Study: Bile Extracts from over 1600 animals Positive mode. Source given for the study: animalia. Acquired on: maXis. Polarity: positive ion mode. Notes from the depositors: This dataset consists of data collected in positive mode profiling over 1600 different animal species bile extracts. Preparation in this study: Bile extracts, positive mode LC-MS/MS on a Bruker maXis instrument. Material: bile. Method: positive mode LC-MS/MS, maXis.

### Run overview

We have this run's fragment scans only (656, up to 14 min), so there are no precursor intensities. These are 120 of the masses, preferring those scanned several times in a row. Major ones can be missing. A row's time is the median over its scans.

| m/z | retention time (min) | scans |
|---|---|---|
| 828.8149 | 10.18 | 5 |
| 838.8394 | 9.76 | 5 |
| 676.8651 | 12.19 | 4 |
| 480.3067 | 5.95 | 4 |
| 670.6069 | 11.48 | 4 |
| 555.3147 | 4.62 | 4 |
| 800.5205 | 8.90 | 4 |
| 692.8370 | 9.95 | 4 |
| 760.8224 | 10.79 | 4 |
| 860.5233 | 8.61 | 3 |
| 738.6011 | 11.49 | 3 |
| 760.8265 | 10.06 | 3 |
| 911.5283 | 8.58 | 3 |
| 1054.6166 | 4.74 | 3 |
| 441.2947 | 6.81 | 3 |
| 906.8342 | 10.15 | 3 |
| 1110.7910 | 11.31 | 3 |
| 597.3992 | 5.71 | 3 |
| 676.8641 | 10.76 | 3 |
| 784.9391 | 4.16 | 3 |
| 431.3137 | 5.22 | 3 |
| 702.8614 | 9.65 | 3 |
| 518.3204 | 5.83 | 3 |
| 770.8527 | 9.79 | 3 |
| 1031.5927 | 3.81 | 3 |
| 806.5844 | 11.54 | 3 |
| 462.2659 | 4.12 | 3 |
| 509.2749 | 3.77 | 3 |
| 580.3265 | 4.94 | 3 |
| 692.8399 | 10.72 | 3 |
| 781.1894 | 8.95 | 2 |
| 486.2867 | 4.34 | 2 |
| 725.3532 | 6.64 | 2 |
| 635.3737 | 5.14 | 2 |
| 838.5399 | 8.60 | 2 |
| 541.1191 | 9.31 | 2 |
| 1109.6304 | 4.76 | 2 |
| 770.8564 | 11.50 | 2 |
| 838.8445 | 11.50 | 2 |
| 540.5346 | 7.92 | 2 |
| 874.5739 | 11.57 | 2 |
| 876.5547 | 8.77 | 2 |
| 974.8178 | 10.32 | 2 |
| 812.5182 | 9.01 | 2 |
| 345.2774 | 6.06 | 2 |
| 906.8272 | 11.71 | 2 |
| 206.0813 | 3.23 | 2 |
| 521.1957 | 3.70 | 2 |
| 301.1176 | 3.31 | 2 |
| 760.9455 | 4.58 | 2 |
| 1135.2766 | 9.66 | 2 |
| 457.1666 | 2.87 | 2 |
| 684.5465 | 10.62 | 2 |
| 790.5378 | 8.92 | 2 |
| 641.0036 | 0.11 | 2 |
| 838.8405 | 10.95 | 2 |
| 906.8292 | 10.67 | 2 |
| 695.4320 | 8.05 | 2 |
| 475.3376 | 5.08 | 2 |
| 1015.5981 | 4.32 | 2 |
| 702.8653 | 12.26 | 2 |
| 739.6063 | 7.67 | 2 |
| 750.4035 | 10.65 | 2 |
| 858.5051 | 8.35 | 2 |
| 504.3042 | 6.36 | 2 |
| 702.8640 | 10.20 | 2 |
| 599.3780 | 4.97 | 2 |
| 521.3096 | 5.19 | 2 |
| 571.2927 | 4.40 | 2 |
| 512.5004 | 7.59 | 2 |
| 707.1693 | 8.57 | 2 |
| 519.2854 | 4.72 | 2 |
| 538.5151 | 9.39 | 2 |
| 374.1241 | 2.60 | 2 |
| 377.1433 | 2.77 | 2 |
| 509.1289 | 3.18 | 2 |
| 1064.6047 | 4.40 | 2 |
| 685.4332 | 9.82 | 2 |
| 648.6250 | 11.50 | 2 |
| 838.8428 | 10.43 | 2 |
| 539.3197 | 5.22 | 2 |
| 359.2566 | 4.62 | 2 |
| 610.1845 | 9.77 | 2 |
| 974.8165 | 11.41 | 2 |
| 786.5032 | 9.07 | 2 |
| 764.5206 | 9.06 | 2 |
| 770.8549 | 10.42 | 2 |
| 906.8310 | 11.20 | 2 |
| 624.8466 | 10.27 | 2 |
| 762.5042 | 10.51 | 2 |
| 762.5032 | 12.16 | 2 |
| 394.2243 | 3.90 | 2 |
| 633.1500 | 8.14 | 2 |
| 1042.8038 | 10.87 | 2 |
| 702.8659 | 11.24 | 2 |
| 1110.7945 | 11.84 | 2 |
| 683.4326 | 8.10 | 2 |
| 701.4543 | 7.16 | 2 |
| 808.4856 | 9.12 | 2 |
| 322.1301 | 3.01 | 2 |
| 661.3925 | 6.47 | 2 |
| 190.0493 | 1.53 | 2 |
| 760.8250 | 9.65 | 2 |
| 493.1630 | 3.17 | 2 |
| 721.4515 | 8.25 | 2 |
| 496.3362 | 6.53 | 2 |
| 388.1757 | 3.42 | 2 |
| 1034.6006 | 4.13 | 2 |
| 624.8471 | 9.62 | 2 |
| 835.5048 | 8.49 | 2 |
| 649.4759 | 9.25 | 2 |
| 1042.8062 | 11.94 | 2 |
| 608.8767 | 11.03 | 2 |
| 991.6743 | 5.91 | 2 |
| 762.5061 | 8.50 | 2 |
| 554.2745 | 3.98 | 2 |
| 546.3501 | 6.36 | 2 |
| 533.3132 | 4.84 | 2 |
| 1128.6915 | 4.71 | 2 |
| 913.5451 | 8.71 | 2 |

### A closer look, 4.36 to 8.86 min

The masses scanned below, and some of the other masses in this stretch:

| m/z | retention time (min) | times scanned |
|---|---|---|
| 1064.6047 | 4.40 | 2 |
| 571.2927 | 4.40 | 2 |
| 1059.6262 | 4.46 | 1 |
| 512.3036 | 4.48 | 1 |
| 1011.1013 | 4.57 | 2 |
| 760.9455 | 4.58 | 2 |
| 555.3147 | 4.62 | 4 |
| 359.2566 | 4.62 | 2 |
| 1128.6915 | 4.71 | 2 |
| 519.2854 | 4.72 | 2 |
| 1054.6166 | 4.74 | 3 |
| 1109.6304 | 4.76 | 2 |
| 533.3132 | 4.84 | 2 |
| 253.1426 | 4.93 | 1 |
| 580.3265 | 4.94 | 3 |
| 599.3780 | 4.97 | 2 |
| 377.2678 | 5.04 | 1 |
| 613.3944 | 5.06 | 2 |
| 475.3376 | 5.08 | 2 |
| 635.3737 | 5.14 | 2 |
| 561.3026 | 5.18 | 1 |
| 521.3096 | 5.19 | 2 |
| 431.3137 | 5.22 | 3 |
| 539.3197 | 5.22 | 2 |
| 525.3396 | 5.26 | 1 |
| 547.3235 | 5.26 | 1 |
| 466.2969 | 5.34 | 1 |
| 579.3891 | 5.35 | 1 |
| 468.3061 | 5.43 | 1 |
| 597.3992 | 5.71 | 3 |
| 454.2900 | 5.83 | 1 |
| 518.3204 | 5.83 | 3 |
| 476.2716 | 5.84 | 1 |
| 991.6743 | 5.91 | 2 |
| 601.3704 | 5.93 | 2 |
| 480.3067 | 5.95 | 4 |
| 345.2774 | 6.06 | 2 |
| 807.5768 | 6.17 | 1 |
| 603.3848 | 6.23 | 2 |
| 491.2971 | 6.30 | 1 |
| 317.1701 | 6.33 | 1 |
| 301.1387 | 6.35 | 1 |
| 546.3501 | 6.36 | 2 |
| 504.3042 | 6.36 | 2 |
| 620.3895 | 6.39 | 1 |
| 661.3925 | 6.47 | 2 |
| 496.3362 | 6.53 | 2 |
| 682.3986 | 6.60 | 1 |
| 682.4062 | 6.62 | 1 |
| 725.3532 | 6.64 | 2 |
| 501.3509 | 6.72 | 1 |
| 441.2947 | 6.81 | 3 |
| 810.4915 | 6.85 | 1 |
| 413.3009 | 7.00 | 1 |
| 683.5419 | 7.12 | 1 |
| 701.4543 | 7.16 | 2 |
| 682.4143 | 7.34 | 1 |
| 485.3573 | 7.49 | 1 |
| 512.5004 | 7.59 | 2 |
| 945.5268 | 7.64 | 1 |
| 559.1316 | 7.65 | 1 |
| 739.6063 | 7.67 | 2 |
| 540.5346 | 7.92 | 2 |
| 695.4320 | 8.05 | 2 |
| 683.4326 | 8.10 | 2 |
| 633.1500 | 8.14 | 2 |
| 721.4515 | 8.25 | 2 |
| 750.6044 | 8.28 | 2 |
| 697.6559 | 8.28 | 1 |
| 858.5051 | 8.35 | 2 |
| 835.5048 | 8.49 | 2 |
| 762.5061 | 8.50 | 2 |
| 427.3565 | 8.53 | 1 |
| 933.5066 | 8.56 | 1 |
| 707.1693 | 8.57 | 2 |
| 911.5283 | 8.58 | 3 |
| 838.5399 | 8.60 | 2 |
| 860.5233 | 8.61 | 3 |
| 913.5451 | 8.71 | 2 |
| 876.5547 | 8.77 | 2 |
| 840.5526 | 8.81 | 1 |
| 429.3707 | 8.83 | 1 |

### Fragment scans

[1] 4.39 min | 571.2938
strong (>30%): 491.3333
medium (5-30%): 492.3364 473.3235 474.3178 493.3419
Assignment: C27H48NaO9S+; most likely C27H48O9S as [M+Na]+. No structure assigned.
Assigned peaks: 473.3235 C27H46NaO5+ (loss of H2O4S); 491.3333 C27H48NaO6+ (loss of SO3)

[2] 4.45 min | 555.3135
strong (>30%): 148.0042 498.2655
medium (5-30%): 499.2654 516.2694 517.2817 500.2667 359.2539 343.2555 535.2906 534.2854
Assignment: The ion is C29H47O10+. A better scan would help confirm this.

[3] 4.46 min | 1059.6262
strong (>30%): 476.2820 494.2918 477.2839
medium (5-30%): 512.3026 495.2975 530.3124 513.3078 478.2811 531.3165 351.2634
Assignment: Ion formula probably C54H95N2O14S2+. A better scan would help confirm this.
Assigned peaks: 351.2634 C20H35N2O3+
Chance of each structure for C27H47NO7S [2M+H]+: 7% CC(CCC(=O)NC(CO)CS(=O)(=O)O)C1CCC2C3CCC4CC(O)CCC4(C)C3CC(O)C12C; 6% CC(CCC(=O)NC(CO)CS(=O)(=O)O)C1CCC2C3C(O)CC4CC(O)CCC4(C)C3CCC12C (in silico); 4% CC(CCC(=O)N(C)CCS(=O)(=O)O)C1CCC2C3C(O)C(O)C4CC(O)CCC4(C)C3CCC12C; 83% something else

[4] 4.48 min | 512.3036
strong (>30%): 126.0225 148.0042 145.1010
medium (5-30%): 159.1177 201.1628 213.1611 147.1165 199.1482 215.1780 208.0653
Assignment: The ion is C27H46NO6S+.
Assigned peaks: 126.0225 C2H8NO3S+; 145.1010 C11H13+; 147.1165 C11H15+; 159.1177 C12H15+; 199.1482 C15H19+; 201.1628 C15H21+; 215.1780 C16H23+

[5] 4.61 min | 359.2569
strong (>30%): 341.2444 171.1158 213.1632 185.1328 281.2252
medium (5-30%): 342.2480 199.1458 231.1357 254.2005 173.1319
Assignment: C23H38O5, [M+H-2H2O]+, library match (level 2). SMILES CC(CC(=O)O)C1CCC2C3C(O)CC4CC(O)CCC4(C)C3CC(O)C12C.
Assigned peaks: 171.1158 C13H15+; 173.1319 C13H17+; 185.1328 C14H17+; 213.1632 C16H21+; 231.1357 C15H19O2+; 254.2005 C19H26+•; 281.2252 C21H29+ (loss of C2H6O3); 341.2444 C23H33O2+ (loss of H2O)

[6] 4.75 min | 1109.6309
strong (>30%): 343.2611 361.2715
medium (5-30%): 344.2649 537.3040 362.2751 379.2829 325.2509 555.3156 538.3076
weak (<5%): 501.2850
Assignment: Level 3: C29H46O10 | [2M+H]+ | CC(CC(=O)O)C1CCC2C3C(O)CC4CC(OC5OC(C(=O)O)C(O)C(O)C5O)CCC4(C)C3CCC12C or isomer.
Assigned peaks: 325.2509 C23H33O+; 343.2611 C23H35O2+; 361.2715 C23H37O3+; 501.2850 C29H41O7+

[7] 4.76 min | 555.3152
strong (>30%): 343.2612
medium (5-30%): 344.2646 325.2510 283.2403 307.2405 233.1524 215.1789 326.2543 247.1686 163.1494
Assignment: [M+H]+ of C29H46O10: CC(CC(=O)O)C1CCC2C3C(O)CC4CC(OC5OC(C(=O)O)C(O)C(O)C5O)CCC4(C)C3CCC12C, or an isomer much like it. Class: Steroids and steroid derivatives.
Assigned peaks: 215.1789 C16H23+; 233.1524 C15H21O2+; 247.1686 C16H23O2+; 283.2403 C21H31+; 325.2510 C23H33O+; 343.2612 C23H35O2+
Chance of each structure for C29H46O10 [M+H]+: 44% CC(CC(=O)O)C1CCC2C3C(O)CC4CC(OC5OC(C(=O)O)C(O)C(O)C5O)CCC4(C)C3CCC12C; 6% CC(CC(=O)OC1OC(C(=O)O)C(O)C(O)C1O)C1CCC2C3C(O)CC4CC(O)CCC4(C)C3CCC12C; 5% CC(CC(=O)O)C1CCC2C3CCC4CC(OC5OC(C(=O)O)C(O)C(O)C5O)CCC4(C)C3CC(O)C12C (in silico); 45% something else

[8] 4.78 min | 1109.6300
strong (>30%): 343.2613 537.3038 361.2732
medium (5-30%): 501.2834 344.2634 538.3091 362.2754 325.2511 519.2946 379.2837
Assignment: Level 3: C29H46O10 | [2M+H]+ | OC(=O)CC(C)C1CCC2C3C(O)CC4CC(OC5OC(C(=O)O)C(O)C(O)C5O)CCC4(C)C3CCC12C or isomer.
Assigned peaks: 325.2511 C23H33O+; 343.2613 C23H35O2+; 361.2732 C23H37O3+; 501.2834 C29H41O7+; 519.2946 C29H43O8+

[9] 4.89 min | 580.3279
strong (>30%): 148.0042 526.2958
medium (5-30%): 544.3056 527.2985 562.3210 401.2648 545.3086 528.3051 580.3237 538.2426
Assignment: C29H51NNaO7S+; most likely C29H51NO7S as [M+Na]+. No structure assigned.
Assigned peaks: 148.0042 C2H7NNaO3S+; 401.2648 C23H38NaO4+; 580.3237 precursor

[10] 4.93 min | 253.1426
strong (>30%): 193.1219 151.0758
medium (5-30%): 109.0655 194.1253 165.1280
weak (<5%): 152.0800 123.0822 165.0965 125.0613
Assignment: C14H21O4+; most likely C14H20O4 as [M+H]+. No structure assigned.
Assigned peaks: 109.0655 C7H9O+; 151.0758 C9H11O2+; 165.1280 C11H17O+ (loss of C3H4O3); 193.1219 C12H17O2+ (loss of C2H4O2)

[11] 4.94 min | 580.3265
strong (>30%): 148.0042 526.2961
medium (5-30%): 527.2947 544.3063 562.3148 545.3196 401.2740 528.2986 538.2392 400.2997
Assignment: C29H51NNaO7S+; most likely C29H51NO7S as [M+Na]+. No structure assigned. Class: Steroids and steroid derivatives.
Assigned peaks: 148.0042 C2H7NNaO3S+; 562.3148 C29H49NNaO6S+ (loss of H2O)

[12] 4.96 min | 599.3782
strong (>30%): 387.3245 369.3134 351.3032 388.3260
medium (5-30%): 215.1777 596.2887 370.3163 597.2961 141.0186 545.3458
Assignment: C32H55O10+; most likely C32H54O10 as [M+H]+. No structure assigned.
Assigned peaks: 141.0186 C6H5O4+; 215.1777 C16H23+; 369.3134 C26H41O+; 387.3245 C26H43O2+; 545.3458 C32H49O7+ (loss of 3 H2O)

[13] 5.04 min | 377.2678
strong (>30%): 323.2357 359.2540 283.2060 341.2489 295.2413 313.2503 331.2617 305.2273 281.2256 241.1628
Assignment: The ion is C23H37O4+.
Assigned peaks: 281.2256 C21H29+; 283.2060 C20H27O+; 295.2413 C22H31+; 305.2273 C23H29+; 313.2503 C22H33O+ (loss of CH2O2 + H2O); 323.2357 C23H31O+ (loss of 3 H2O); 331.2617 C22H35O2+ (loss of CH2O2); 341.2489 C23H33O2+ (loss of 2 H2O)

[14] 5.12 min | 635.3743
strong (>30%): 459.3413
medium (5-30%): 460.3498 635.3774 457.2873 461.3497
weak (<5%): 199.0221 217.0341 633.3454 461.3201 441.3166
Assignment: C33H56NaO10+; most likely C33H56O10 as [M+Na]+. No structure assigned.
Assigned peaks: 459.3413 C27H48NaO4+; 461.3497 C25H49O7+; 635.3774 precursor
Chance of each structure for C33H56O10 [M+Na]+: 17% cholestane-3,7,12,25-tetrol-3-glucuronide, CC(CCCC(C)(C)O)C1CCC2C3C(O)CC4CC(OC5OC(C(=O)O)C(O)C(O)C5O)CCC4(C)C3CC(O)C12C; 3% CC(C)CC(CC(C)C1CCC2C3C(O)CC4CC(O)CCC4(C)C3CC(O)C12C)OC1OC(C(=O)O)C(O)C(O)C1O; 80% something else

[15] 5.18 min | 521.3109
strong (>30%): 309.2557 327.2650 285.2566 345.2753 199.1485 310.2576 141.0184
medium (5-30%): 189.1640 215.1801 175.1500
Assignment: Ion formula probably C29H45O8+.
Assigned peaks: 141.0184 C6H5O4+; 189.1640 C14H21+; 199.1485 C15H19+; 215.1801 C16H23+; 285.2566 C21H33+; 309.2557 C23H33+; 327.2650 C23H35O+
Chance of each structure for C29H46O9 [M+H-H2O]+: 16% CC(CC(=O)O)C1CCC2C3CCC4CC(OC(=O)C(O)C(O)C(O)C(O)C=O)CCC4(C)C3CCC12C (in silico); 84% something else

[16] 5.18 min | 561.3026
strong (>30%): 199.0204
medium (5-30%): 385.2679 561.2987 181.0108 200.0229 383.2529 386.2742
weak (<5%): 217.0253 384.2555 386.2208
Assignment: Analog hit: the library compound | CC(CC(=O)O)C1CCC2C3C(O)CC4CC(OC5OC(C(=O)O)C(O)C(O)C5O)CCC4(C)C3CCC12C | [M+Na]+ | delta -15.9949 | -O. 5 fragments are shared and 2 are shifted. Ion C29H46NaO9+, neutral C29H46O9. The scaffold is a hypothesis.
Assigned peaks: 181.0108 C6H6NaO5+; 199.0204 C6H8NaO6+; 385.2679 C23H38NaO3+; 561.2987 precursor

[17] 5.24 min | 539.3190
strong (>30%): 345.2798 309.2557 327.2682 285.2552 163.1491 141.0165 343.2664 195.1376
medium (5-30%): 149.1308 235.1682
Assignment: Appears at about the same time as scan 16, and the two masses fit one molecule, C29H46O9, as [M+Na]+ there and [M+H]+ here. So this ion is probably C29H47O9+.
Assigned peaks: 195.1376 C12H19O2+; 235.1682 C15H23O2+; 285.2552 C21H33+; 309.2557 C23H33+; 327.2682 C23H35O+; 345.2798 C23H37O2+

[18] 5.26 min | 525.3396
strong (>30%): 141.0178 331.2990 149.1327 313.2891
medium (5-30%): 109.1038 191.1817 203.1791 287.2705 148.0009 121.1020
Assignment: C29H49O8+; most likely C29H48O8 as [M+H]+. No structure assigned.
Assigned peaks: 121.1020 C9H13+; 141.0178 C6H5O4+; 149.1327 C11H17+; 203.1791 C15H23+; 287.2705 C21H35+; 313.2891 C23H37+; 331.2990 C23H39O+
Chance of each structure for C29H48O8 [M+H]+: 13% CC(CCO)C1CCC2C3CCC4CC(OC5OC(C(=O)O)C(O)C(O)C5O)CCC4(C)C3CCC12C (in silico); 4% CC(CCOC1OC(C(=O)O)C(O)C(O)C1O)C1CCC2C3CCC4CC(O)CCC4(C)C3CCC12C (in silico); 83% something else

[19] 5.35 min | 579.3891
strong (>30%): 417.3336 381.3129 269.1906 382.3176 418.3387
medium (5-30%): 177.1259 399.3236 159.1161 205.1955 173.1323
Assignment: C33H55O8+; most likely C33H54O8 as [M+H]+. No structure assigned. Class: Steroids and steroid derivatives.
Assigned peaks: 159.1161 C12H15+; 173.1323 C13H17+; 177.1259 C12H17O+; 205.1955 C15H25+; 269.1906 C19H25O+; 381.3129 C27H41O+; 399.3236 C27H43O2+; 417.3336 C27H45O3+

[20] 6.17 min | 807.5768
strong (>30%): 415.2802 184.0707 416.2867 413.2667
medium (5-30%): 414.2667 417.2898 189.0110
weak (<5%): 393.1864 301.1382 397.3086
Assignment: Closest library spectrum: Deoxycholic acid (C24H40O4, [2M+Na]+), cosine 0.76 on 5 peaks; too weak to name it.

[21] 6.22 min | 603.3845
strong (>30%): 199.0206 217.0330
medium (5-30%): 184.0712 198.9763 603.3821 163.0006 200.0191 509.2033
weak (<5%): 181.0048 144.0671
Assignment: C33H56NaO8+; most likely C33H56O8 as [M+Na]+. No structure assigned.
Assigned peaks: 163.0006 C6H4NaO4+; 199.0206 C6H8NaO6+; 603.3821 precursor

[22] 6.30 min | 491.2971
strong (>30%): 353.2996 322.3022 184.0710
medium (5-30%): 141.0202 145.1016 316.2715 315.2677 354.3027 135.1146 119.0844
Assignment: Precursor loses C6H8O6 to 315.2677. Low-mass fragments fit 145.1016 C11H13+.

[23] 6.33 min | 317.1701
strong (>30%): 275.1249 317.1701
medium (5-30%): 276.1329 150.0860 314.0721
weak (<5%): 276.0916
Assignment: Ion formula probably C17H26NaO4+.
Assigned peaks: 275.1249 C14H20NaO4+ (loss of C3H6); 276.1329 C14H21NaO4+•; 317.1701 precursor

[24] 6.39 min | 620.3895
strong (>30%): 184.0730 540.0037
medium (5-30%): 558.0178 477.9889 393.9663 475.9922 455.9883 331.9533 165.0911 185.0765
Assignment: Ion formula probably C31H59NO9P+.

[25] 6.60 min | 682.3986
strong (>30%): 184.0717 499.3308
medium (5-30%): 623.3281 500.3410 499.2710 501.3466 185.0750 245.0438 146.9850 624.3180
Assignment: Ion formula probably C34H62NNaO9P+.
Assigned peaks: 146.9850 C4H4O4P+; 245.0438 C13H9O5+; 623.3281 C31H53NaO9P+ (loss of C3H9N)

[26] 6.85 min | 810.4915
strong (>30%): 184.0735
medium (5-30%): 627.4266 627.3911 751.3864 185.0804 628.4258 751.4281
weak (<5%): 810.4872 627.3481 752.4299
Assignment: A weak lead: PS 37:6;O, C43H72NO11P, [M+H]+.
Assigned peaks: 184.0735 C5H15NO4P+; 185.0804 C9H13O4+; 810.4872 precursor

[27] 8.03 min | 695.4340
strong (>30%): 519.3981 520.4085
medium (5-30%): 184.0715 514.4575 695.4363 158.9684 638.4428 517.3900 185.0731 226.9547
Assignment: Ion formula probably C38H63O11+. Some main peaks are unassigned, so the spectrum may be mixed.

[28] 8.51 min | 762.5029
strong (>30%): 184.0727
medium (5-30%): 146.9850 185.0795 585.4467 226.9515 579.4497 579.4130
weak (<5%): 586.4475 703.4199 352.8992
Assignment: Ion formula probably C43H73NO8P+.
Assigned peaks: 146.9850 C4H4O4P+; 184.0727 C5H15NO4P+; 185.0795 C9H13O4+; 579.4130 C34H60O5P+; 579.4497 C35H64O4P+

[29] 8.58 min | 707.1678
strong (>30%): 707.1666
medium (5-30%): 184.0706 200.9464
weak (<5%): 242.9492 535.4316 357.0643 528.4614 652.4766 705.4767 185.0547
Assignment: Likely siloxane background ion. A better scan would help confirm this.

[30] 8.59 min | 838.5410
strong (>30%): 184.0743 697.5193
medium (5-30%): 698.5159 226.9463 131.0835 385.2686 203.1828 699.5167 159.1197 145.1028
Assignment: Ion formula probably C49H77NO8P+.
Assigned peaks: 385.2686 C18H42O6P+; 697.5193 C47H69O4+; 698.5159 C46H68NO4+

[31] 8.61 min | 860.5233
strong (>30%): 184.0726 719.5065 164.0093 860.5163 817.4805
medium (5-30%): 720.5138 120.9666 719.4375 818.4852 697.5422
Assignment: Precursor loses C2H8NO4P to 719.5065.

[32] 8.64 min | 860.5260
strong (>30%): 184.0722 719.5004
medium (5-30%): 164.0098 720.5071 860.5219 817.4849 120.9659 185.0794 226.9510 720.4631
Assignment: Ion formula probably C44H79NO13P+.
Assigned peaks: 164.0098 C4H7NO4P+; 184.0722 C5H15NO4P+; 185.0794 C9H13O4+; 817.4849 C42H74O13P+ (loss of C2H5N); 860.5219 precursor

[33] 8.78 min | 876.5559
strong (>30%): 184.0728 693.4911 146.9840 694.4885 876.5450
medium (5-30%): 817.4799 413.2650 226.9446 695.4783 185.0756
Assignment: Ion formula probably C45H83NO13P+.
Assigned peaks: 146.9840 C4H4O4P+; 184.0728 C5H15NO4P+; 226.9446 C3H2NO9P+•; 693.4911 C40H69O9+; 694.4885 C39H68NO9+; 695.4783 C43H68O5P+; 817.4799 C42H74O13P+ (loss of C3H9N)

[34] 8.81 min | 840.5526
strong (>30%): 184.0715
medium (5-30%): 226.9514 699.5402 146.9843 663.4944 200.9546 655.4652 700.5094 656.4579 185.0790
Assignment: Ion formula probably C49H79NO8P+.
Assigned peaks: 146.9843 C4H4O4P+; 184.0715 C5H15NO4P+; 185.0790 C9H13O4+; 655.4652 C37H68O7P+

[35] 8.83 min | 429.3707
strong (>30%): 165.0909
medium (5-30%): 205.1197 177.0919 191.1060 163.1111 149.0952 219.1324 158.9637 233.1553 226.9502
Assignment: The ion is C29H49O2+.
Assigned peaks: 149.0952 C10H13O+; 163.1111 C11H15O+; 165.0909 C10H13O2+; 177.0919 C11H13O2+; 191.1060 C12H15O2+
Chance of each structure: 12% Cc1c(C)c2c(c(C)c1O)C=CC(C)(CCCC(C)CCCC(C)CCCC(C)C)O2 as [M+H]+; 9% Tocopherylquinone, CC1=C(C)C(=O)C(CCC(C)(O)CCCC(C)CCCC(C)CCCC(C)C)=C(C)C1=O as [M+H-H2O]+; 4% Cc1c(C)c2c(c(C)c1O)CCC(C)(CCCC(C)CCCC(C)CCCC(C)(C)O)O2 as [M+H-H2O]+; 3% 13-hydroxy-alpha-tocopherol, Cc1c(C)c2c(c(C)c1O)CCC(C)(CCCC(C)CCCC(C)CCCC(C)CO)O2 as [M+H-H2O]+; 72% something else

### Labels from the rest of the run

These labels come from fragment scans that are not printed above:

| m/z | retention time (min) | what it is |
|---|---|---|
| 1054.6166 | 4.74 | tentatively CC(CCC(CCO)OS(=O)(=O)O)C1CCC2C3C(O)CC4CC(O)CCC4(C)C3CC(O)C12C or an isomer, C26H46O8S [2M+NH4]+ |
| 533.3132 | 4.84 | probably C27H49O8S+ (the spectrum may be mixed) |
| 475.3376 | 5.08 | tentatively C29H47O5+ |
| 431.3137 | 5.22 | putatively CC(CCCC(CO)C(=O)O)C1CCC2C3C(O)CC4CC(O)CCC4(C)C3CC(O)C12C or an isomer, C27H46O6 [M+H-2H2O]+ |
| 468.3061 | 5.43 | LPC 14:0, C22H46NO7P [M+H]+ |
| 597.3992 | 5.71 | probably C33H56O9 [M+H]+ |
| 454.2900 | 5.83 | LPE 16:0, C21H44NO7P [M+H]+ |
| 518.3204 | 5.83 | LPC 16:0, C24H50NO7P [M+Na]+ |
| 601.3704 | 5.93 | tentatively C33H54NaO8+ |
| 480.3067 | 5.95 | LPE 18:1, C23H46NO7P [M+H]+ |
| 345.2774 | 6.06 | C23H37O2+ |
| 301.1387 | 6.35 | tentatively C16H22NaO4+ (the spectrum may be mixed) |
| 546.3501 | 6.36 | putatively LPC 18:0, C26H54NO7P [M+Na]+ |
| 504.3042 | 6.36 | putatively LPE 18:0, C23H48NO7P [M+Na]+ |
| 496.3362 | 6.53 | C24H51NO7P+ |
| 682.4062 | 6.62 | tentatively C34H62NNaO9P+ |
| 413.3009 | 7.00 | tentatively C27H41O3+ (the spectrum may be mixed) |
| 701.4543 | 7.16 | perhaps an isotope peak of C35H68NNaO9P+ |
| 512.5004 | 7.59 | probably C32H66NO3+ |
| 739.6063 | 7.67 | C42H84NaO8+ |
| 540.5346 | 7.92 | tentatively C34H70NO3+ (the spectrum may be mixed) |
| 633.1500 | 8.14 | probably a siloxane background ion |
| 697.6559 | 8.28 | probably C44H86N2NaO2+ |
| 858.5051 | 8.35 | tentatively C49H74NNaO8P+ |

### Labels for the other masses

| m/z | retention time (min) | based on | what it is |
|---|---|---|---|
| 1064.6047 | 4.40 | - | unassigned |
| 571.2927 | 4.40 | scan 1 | probably C27H48O9S [M+Na]+ |
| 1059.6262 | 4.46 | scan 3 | tentatively C54H95N2O14S2+ |
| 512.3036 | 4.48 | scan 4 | C27H46NO6S+ |
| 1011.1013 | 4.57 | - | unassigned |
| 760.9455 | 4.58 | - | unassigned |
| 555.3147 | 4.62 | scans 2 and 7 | CC(CC(=O)O)C1CCC2C3C(O)CC4CC(OC5OC(C(=O)O)C(O)C(O)C5O)CCC4(C)C3CCC12C or an isomer, C29H46O10 [M+H]+ |
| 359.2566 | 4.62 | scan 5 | putatively CC(CC(=O)O)C1CCC2C3C(O)CC4CC(O)CCC4(C)C3CC(O)C12C, C23H38O5 [M+H-2H2O]+ |
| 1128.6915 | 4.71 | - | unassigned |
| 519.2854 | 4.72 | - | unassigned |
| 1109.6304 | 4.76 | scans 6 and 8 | tentatively CC(CC(=O)O)C1CCC2C3C(O)CC4CC(OC5OC(C(=O)O)C(O)C(O)C5O)CCC4(C)C3CCC12C or an isomer, C29H46O10 [2M+H]+ |
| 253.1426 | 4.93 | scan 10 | probably C14H20O4 [M+H]+ |
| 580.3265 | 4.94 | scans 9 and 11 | probably C29H51NO7S [M+Na]+ |
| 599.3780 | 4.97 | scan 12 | probably C32H54O10 [M+H]+ |
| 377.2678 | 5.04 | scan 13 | C23H37O4+ |
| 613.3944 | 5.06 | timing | probably [M+H]+ of the molecule that gives 635.3737 (C33H56O10) |
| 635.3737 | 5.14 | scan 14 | probably C33H56O10 [M+Na]+ |
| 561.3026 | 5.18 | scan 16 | probably C29H46O9 [M+Na]+ |
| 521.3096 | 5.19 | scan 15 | tentatively C29H45O8+ |
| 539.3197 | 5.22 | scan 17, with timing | probably [M+H]+ of the molecule that gives 561.3026 (C29H46O9) |
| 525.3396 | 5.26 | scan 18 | probably C29H48O8 [M+H]+ |
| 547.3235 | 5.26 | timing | probably [M+Na]+ of the molecule that gives 525.3396 (C29H48O8) |
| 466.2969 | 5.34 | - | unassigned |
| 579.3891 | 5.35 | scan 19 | probably C33H54O8 [M+H]+ |
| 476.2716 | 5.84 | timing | probably [M+Na]+ of the molecule that gives 454.2900 (LPE 16:0) |
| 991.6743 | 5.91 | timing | probably [2M+H]+ of the molecule that gives 518.3204 (LPC 16:0) |
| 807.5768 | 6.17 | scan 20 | unassigned |
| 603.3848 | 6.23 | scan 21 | probably C33H56O8 [M+Na]+ |
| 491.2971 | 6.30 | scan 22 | unassigned |
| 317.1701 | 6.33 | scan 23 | tentatively C17H26NaO4+ |
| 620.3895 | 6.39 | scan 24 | tentatively C31H59NO9P+ |
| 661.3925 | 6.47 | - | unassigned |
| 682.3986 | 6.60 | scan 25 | tentatively C34H62NNaO9P+ |
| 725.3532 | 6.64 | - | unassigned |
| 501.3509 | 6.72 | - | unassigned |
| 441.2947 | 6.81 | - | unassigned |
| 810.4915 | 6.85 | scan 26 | tentatively PS 37:6;O, C43H72NO11P [M+H]+ |
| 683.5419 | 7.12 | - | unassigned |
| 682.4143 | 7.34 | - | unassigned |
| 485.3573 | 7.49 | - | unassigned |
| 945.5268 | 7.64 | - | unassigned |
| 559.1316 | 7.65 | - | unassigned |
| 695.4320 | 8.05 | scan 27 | tentatively C38H63O11+ (the spectrum may be mixed) |
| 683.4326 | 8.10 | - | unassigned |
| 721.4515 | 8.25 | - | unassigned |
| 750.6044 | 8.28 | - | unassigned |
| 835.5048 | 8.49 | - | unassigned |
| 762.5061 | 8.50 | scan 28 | tentatively C43H73NO8P+ |
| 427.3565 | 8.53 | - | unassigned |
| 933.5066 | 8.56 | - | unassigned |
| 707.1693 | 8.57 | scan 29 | probably a siloxane background ion |
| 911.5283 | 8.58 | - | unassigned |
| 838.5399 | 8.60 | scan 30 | tentatively C49H77NO8P+ |
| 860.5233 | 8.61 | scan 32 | tentatively C44H79NO13P+ |
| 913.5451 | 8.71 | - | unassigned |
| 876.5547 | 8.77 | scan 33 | tentatively C45H83NO13P+ |
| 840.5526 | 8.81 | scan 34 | tentatively C49H79NO8P+ |
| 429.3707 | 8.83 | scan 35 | C29H49O2+ |

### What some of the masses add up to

- At 5.14 min, 2 masses probably come from one molecule, C33H56O10: 635.3737 [M+Na]+ and 613.3944 [M+H]+.
- At 5.18 min, 2 masses probably come from one molecule, C29H46O9: 561.3026 [M+Na]+ and 539.3197 [M+H]+.
- At 5.26 min, 2 masses probably come from one molecule, C29H48O8: 525.3396 [M+H]+ and 547.3235 [M+Na]+.
- At 5.83 min, 2 masses probably come from one molecule, LPE 16:0 (C21H44NO7P): 454.2900 [M+H]+ and 476.2716 [M+Na]+.
- At 5.83 min, 2 masses probably come from one molecule, LPC 16:0 (C24H50NO7P): 518.3204 [M+Na]+ and 991.6743 [2M+H]+.